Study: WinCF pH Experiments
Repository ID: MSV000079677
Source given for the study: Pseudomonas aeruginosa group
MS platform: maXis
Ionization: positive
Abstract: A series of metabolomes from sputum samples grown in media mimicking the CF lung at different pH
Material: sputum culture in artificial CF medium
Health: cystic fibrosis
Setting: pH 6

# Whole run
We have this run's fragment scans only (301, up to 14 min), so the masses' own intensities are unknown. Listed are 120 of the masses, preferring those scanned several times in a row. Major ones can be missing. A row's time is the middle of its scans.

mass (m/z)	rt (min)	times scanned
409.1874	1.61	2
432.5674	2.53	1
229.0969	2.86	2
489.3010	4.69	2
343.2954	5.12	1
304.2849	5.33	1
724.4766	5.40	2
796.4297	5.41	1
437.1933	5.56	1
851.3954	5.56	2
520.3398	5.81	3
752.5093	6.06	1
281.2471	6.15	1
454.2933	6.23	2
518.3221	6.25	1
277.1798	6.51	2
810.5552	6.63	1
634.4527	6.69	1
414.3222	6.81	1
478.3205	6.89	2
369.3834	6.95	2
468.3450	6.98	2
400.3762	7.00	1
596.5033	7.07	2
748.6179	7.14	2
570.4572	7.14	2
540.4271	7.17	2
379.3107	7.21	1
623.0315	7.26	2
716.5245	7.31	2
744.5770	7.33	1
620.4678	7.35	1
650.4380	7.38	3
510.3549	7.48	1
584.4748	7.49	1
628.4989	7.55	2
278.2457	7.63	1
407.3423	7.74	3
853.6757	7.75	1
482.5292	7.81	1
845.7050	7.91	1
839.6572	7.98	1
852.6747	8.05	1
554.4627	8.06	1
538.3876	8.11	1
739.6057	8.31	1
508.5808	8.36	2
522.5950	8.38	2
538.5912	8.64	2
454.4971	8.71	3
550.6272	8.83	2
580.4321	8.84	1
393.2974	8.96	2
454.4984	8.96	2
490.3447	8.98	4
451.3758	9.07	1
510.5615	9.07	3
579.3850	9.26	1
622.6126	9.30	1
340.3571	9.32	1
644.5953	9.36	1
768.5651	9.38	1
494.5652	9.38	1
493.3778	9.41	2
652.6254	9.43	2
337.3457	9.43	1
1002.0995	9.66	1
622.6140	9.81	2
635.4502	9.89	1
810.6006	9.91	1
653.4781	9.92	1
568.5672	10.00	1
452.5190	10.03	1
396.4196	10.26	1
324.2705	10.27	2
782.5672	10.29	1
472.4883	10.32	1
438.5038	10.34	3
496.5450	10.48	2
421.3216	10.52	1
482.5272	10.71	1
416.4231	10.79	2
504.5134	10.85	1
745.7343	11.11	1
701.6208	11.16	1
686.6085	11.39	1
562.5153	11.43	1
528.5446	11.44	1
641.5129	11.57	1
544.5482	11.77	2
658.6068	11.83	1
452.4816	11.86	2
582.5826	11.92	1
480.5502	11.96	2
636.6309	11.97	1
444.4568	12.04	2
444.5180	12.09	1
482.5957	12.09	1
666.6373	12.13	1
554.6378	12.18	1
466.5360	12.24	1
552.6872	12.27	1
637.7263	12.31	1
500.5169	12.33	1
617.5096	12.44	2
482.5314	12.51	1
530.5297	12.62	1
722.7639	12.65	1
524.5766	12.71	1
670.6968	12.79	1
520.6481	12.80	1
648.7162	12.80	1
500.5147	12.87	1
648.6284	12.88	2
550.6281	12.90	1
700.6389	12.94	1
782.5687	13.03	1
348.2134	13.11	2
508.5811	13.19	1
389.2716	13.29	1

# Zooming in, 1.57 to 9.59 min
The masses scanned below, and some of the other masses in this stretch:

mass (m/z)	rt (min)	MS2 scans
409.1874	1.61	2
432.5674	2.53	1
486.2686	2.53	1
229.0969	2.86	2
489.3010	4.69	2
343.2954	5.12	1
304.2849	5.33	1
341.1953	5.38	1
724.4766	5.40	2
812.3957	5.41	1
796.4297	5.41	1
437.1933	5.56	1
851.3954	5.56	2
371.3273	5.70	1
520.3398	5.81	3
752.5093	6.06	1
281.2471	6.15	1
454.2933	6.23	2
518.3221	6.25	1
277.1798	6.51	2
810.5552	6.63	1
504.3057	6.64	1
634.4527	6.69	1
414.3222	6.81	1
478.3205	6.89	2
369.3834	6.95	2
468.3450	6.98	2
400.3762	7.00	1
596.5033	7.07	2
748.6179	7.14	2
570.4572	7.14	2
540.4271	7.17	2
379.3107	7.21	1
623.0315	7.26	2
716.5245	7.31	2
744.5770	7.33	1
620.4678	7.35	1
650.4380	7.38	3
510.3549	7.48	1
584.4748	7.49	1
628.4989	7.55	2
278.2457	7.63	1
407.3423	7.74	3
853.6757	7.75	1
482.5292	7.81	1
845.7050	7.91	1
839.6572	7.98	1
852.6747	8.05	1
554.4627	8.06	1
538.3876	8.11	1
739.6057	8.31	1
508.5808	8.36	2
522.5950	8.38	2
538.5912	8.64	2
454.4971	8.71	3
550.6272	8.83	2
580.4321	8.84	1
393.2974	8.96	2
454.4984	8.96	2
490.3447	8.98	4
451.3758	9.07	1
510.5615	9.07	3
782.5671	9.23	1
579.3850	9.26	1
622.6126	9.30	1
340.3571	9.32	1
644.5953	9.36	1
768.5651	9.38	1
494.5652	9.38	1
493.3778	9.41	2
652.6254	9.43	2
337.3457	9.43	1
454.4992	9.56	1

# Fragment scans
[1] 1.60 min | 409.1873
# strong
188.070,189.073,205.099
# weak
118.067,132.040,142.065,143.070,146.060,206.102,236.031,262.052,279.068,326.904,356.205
Ion formula C22H25N4O4+; adduct and structure open.
Peak assignments:
- 188.070 C11H10NO2+
- 146.060 C9H8NO+
- 143.070 C7H11O3+
- 142.065 C10H8N+
- 132.040 C3H6N3O3+

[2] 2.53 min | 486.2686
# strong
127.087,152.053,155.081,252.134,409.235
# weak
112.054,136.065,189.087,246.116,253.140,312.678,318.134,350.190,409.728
Low-mass fragments fit 127.087 C6H11N2O+.

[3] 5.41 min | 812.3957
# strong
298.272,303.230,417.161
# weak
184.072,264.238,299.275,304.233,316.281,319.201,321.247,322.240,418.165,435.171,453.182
Unassigned.

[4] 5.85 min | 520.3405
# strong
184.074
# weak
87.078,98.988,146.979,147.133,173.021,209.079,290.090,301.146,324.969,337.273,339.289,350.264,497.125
Tentatively the lipid LPC 18:2 (C26H50NO7P, [M+H]+).
Peak assignments:
- 339.289 C21H39O3+
- 337.273 C21H37O3+
- 290.090 C12H19O6P+•
- 209.079 C11H13O4+
- 184.074 C5H15NO4P+
- 173.021 C3H10O6P+

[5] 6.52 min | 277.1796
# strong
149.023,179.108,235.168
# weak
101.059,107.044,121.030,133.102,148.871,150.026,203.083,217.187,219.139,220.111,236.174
Ion C17H25O3+, likely [M+H]+ of C17H24O3; structure open.
Possible structures for C17H24O3 [M+H]+ (probability):
- cyclandelate, CC1CC(OC(=O)C(O)c2ccccc2)CC(C)(C)C1: 0.24
- something else: 0.76
Peak assignments:
- 235.168 C15H23O2+ (C2H2O lost)
- 149.023 C8H5O3+
- 133.102 C10H13+
- 101.059 C5H9O2+

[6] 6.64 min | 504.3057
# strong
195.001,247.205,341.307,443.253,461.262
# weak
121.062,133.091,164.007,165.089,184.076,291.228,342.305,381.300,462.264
Ion formula C23H48NNaO7P+; adduct and structure open.
Peak assignments:
- 461.262 C21H43NaO7P+ (C2H5N lost)
- 443.253 C21H41NaO6P+ (C2H7NO lost)
- 291.228 C17H32NaO2+
- 247.205 C17H27O+
- 195.001 C3H9NaO6P+
- 184.076 C12H10NO+
- 165.089 C8H14NaO2+
- 121.062 C6H10NaO+

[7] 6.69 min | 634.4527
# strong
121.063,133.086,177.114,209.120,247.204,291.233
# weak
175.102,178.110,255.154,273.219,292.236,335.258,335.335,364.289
Ion formula C33H64NO10+; adduct and structure open.
Peak assignments:
- 335.258 C21H35O3+
- 291.233 C19H31O2+
- 247.204 C17H27O+
- 209.120 C15H15N+•
- 177.114 C11H15NO+•
- 133.086 C6H13O3+

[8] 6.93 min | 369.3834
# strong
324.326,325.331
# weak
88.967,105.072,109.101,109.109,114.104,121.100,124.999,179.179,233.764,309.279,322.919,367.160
Best ion formula, uncertain: C23H49N2O+.
Possible structures for C23H48N2O [M+H]+ (probability):
- Stearamidopropyl dimethylamine, CCCCCCCCCCCCCCCCCC(=O)NCCCN(C)C: 0.31
- N-[3-(dimethylamino)propyl]-16-methylheptadecanamide, CC(C)CCCCCCCCCCCCCCC(=O)NCCCN(C)C: 0.08
- something else: 0.61
Peak assignments:
- 324.326 C21H42NO+ (C2H7N lost)
- 179.179 C13H23+
- 121.100 C9H13+
- 109.101 C8H13+

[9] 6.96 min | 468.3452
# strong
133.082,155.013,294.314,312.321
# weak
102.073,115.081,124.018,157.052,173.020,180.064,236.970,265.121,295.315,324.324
Best ion formula, uncertain: C23H51NO6P+. This scan alone may not settle the call.

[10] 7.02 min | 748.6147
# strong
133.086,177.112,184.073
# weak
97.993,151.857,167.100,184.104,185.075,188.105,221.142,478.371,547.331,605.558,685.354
Low-mass fragments fit 133.086 C6H13O3+.

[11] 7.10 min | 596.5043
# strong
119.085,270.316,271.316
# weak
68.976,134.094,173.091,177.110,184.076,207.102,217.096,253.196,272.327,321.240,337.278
Low-mass fragments fit 119.085 C9H11+.

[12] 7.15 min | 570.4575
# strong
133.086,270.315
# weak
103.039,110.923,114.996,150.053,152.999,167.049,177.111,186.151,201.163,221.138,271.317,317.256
Best ion formula, uncertain: C29H64NO9+.
Peak assignments:
- 270.315 C18H40N+
- 221.138 C10H21O5+
- 201.163 C15H21+
- 133.086 C6H13O3+
- 103.039 C4H7O3+

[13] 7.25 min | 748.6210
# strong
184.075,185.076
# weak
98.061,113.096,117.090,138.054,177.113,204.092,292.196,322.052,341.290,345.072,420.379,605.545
Probably PC O-34:0, C42H86NO7P, as [M+H]+.
Peak assignments:
- 184.075 C12H10NO+
- 113.096 C7H13O+
- 98.061 C5H8NO+

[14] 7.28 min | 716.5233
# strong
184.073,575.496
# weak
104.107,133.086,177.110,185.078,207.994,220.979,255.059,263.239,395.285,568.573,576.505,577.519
Best ion formula, uncertain: C39H75NO8P+.
Peak assignments:
- 577.519 C37H69O4+
- 184.073 C5H15NO4P+
- 104.107 C5H14NO+

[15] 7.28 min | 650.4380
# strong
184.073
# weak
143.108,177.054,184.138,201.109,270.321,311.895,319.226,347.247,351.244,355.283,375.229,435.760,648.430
Probably PC 25:1;O, C33H64NO9P, as [M+H]+.
Peak assignments:
- 375.229 C19H36O5P+
- 355.283 C21H39O4+
- 347.247 C21H33NO3+•
- 319.226 C20H31O3+
- 184.073 C5H15NO4P+
- 177.054 C10H9O3+

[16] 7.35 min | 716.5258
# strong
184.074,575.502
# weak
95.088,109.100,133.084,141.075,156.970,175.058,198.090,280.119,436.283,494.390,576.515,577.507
Best ion formula, uncertain: C39H75NO8P+. Likely class: Glycerophospholipids.
Peak assignments:
- 575.502 C37H67O4+
- 494.390 C30H55O3P+•
- 436.283 C21H43NO6P+
- 280.119 C14H18NO5+
- 198.090 C13H12NO+
- 184.074 C5H15NO4P+
- 109.100 C8H13+

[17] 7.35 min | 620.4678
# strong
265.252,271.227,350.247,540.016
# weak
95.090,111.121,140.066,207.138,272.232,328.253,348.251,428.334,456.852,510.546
No annotation.

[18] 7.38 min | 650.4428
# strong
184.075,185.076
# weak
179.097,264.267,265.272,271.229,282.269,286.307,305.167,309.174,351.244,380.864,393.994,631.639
Probably PC 25:1;O, C33H64NO9P, as [M+H]+. This scan alone may not settle the call.
Peak assignments:
- 309.174 C20H23NO2+•
- 271.229 C19H29N+•
- 264.267 C18H34N+
- 184.075 C12H10NO+

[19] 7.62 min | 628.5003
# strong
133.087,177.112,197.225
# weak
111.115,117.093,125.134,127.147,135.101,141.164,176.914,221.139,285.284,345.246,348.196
Ion C32H70NO10+, likely [M+NH4]+ of C32H66O10; structure open. Likely class: Organooxygen compounds.
Possible structures for C32H66O10 [M+NH4]+ (probability):
- CCCCCCCCCCCCCCOCCOCCOCCOCCOCCOCCOCCOCCOCCO: 0.38
- CCCCCCCCOCCOCCOCCOCCOCCOCCOCCOCCOCCOCCCCCC: 0.04
- CC(C)(C)OCCCCCCCCCCCCOCCOCCOCCOCCOCCOCCOCCOCCO: 0.04
- CCCCCCCOCCOCCOCCOCCOCCOCCOCCOCCOCCOCCCCCCC: 0.03
- something else: 0.51
Peak assignments:
- 221.139 C10H21O5+
- 177.112 C8H17O4+
- 141.164 C10H21+
- 135.101 C6H15O3+
- 133.087 C6H13O3+
- 127.147 C9H19+

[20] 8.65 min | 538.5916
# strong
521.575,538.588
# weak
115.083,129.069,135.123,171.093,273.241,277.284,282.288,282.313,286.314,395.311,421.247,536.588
Best ion formula, uncertain: C36H76NO+. Much of the strong signal is not assigned to this ion.

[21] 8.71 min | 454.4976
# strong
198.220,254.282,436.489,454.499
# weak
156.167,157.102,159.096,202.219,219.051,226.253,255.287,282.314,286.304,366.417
Best ion formula, uncertain: C30H64NO+.

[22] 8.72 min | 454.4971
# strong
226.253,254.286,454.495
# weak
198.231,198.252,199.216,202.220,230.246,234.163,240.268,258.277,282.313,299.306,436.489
Best ion formula, uncertain: C30H64NO+.

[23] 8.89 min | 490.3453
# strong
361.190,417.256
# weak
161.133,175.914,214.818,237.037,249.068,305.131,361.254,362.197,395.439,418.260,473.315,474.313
Best ion formula, uncertain: C31H44N3O2+. This scan alone may not settle the call.
Peak assignments:
- 474.313 C30H40N3O2+ (CH4 lost)
- 473.315 C31H41N2O2+ (NH3 lost)
- 361.254 C26H33O+
- 361.190 C23H25N2O2+
- 161.133 C12H17+

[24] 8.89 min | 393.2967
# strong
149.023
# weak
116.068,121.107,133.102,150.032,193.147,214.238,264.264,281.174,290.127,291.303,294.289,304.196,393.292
Best ion formula, uncertain: C22H42NaO4+. This scan alone may not settle the call.

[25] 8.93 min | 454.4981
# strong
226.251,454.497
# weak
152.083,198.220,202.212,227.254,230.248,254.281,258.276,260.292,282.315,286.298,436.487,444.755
Best ion formula, uncertain: C30H64NO+.

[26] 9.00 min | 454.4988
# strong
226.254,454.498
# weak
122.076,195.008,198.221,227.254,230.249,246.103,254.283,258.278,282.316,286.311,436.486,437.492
Best ion formula, uncertain: C30H64NO+.

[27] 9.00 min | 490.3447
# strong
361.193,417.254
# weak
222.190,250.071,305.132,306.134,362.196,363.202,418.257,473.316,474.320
Best ion formula, uncertain: C31H44N3O2+. This scan alone may not settle the call.
Peak assignments:
- 473.316 C31H41N2O2+ (NH3 lost)
- 417.254 C27H33N2O2+ (C4H11N lost)
- 361.193 C23H25N2O2+

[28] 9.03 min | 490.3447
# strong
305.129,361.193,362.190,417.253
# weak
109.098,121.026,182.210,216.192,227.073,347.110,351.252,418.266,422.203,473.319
Best ion formula, uncertain: C31H44N3O2+. This scan alone may not settle the call.

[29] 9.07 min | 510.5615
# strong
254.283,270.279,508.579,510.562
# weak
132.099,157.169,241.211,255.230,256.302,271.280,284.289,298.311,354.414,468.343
Best ion formula, uncertain: C34H72NO+. This scan alone may not settle the call.

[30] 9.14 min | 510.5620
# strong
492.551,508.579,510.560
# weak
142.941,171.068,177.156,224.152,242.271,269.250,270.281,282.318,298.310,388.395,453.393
Best ion formula, uncertain: C34H72NO+. This scan alone may not settle the call.

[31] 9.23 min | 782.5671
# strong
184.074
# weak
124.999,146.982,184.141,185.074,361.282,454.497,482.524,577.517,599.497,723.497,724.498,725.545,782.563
Ion formula C42H82NNaO8P+; adduct and structure open.
Peak assignments:
- 782.563 precursor
- 723.497 C39H73NaO8P+ (C3H9N lost)
- 454.497 C30H64NO+
- 146.982 C2H5NaO4P+

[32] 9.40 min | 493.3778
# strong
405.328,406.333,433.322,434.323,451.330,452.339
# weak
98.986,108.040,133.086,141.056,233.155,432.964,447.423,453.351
Precursor loses C3H6 to 451.330. Low-mass fragments fit 133.086 C6H13O3+.

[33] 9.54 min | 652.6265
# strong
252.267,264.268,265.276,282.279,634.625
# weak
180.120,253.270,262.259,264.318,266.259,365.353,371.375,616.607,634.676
Probably Cer 41:1;O3, C41H81NO4, as [M+H]+.

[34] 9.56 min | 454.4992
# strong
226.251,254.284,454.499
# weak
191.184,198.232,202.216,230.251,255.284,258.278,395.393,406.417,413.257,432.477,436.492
Best ion formula, uncertain: C30H64NO+.

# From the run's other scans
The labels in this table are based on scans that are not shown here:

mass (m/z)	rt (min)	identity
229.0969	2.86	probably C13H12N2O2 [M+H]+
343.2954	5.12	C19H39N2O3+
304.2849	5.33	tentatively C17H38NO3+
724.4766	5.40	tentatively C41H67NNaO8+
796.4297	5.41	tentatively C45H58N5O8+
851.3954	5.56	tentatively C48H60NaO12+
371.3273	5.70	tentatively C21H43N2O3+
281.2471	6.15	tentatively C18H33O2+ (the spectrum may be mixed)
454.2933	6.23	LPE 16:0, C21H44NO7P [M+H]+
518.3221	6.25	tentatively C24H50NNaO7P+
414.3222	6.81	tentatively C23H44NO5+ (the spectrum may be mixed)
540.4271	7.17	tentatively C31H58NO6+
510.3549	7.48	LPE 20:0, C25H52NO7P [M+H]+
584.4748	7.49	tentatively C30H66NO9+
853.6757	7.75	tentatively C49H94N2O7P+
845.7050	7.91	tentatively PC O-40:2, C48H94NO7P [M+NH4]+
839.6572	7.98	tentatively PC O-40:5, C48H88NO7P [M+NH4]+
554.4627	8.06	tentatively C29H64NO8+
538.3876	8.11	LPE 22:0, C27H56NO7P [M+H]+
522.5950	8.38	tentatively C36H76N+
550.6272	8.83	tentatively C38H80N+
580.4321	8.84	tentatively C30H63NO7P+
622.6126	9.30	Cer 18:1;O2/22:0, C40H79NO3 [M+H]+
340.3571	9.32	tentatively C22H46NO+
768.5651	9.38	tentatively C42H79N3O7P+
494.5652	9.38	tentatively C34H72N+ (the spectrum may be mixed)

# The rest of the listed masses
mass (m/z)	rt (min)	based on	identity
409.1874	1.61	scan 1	C22H25N4O4+
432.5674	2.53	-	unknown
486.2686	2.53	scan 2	unknown
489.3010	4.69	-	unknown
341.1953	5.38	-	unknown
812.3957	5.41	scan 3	unknown
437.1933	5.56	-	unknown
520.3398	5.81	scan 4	tentatively LPC 18:2, C26H50NO7P [M+H]+
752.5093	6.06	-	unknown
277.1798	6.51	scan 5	probably C17H24O3 [M+H]+
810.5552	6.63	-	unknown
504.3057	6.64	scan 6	C23H48NNaO7P+
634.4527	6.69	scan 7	C33H64NO10+
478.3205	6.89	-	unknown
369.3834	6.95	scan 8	tentatively C23H49N2O+
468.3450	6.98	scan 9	tentatively C23H51NO6P+
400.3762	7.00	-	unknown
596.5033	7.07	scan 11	unknown
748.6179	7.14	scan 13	likely PC O-34:0, C42H86NO7P [M+H]+
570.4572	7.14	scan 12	tentatively C29H64NO9+
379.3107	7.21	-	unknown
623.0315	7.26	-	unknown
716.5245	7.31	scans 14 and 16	tentatively C39H75NO8P+
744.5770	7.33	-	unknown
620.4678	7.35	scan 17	unknown
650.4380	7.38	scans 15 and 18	likely PC 25:1;O, C33H64NO9P [M+H]+
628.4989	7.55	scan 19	probably C32H66O10 [M+NH4]+
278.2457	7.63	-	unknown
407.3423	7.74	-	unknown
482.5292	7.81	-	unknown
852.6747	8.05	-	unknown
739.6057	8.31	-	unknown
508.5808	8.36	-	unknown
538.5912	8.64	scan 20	tentatively C36H76NO+ (the spectrum may be mixed)
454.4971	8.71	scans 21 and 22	tentatively C30H64NO+
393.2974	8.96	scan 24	tentatively C22H42NaO4+
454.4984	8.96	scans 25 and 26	tentatively C30H64NO+
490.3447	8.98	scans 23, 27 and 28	tentatively C31H44N3O2+
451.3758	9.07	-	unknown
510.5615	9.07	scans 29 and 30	tentatively C34H72NO+
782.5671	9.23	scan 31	C42H82NNaO8P+
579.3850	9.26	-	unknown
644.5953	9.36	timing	probably [M+Na]+ of the molecule that gives 622.6126 (Cer 18:1;O2/22:0)
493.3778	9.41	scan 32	unknown
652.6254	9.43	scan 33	likely Cer 41:1;O3, C41H81NO4 [M+H]+
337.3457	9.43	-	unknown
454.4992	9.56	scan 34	tentatively C30H64NO+

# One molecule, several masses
- At 9.30 min, 2 masses probably come from one molecule, Cer 18:1;O2/22:0 (C40H79NO3): 622.6126 [M+H]+ and 644.5953 [M+Na]+.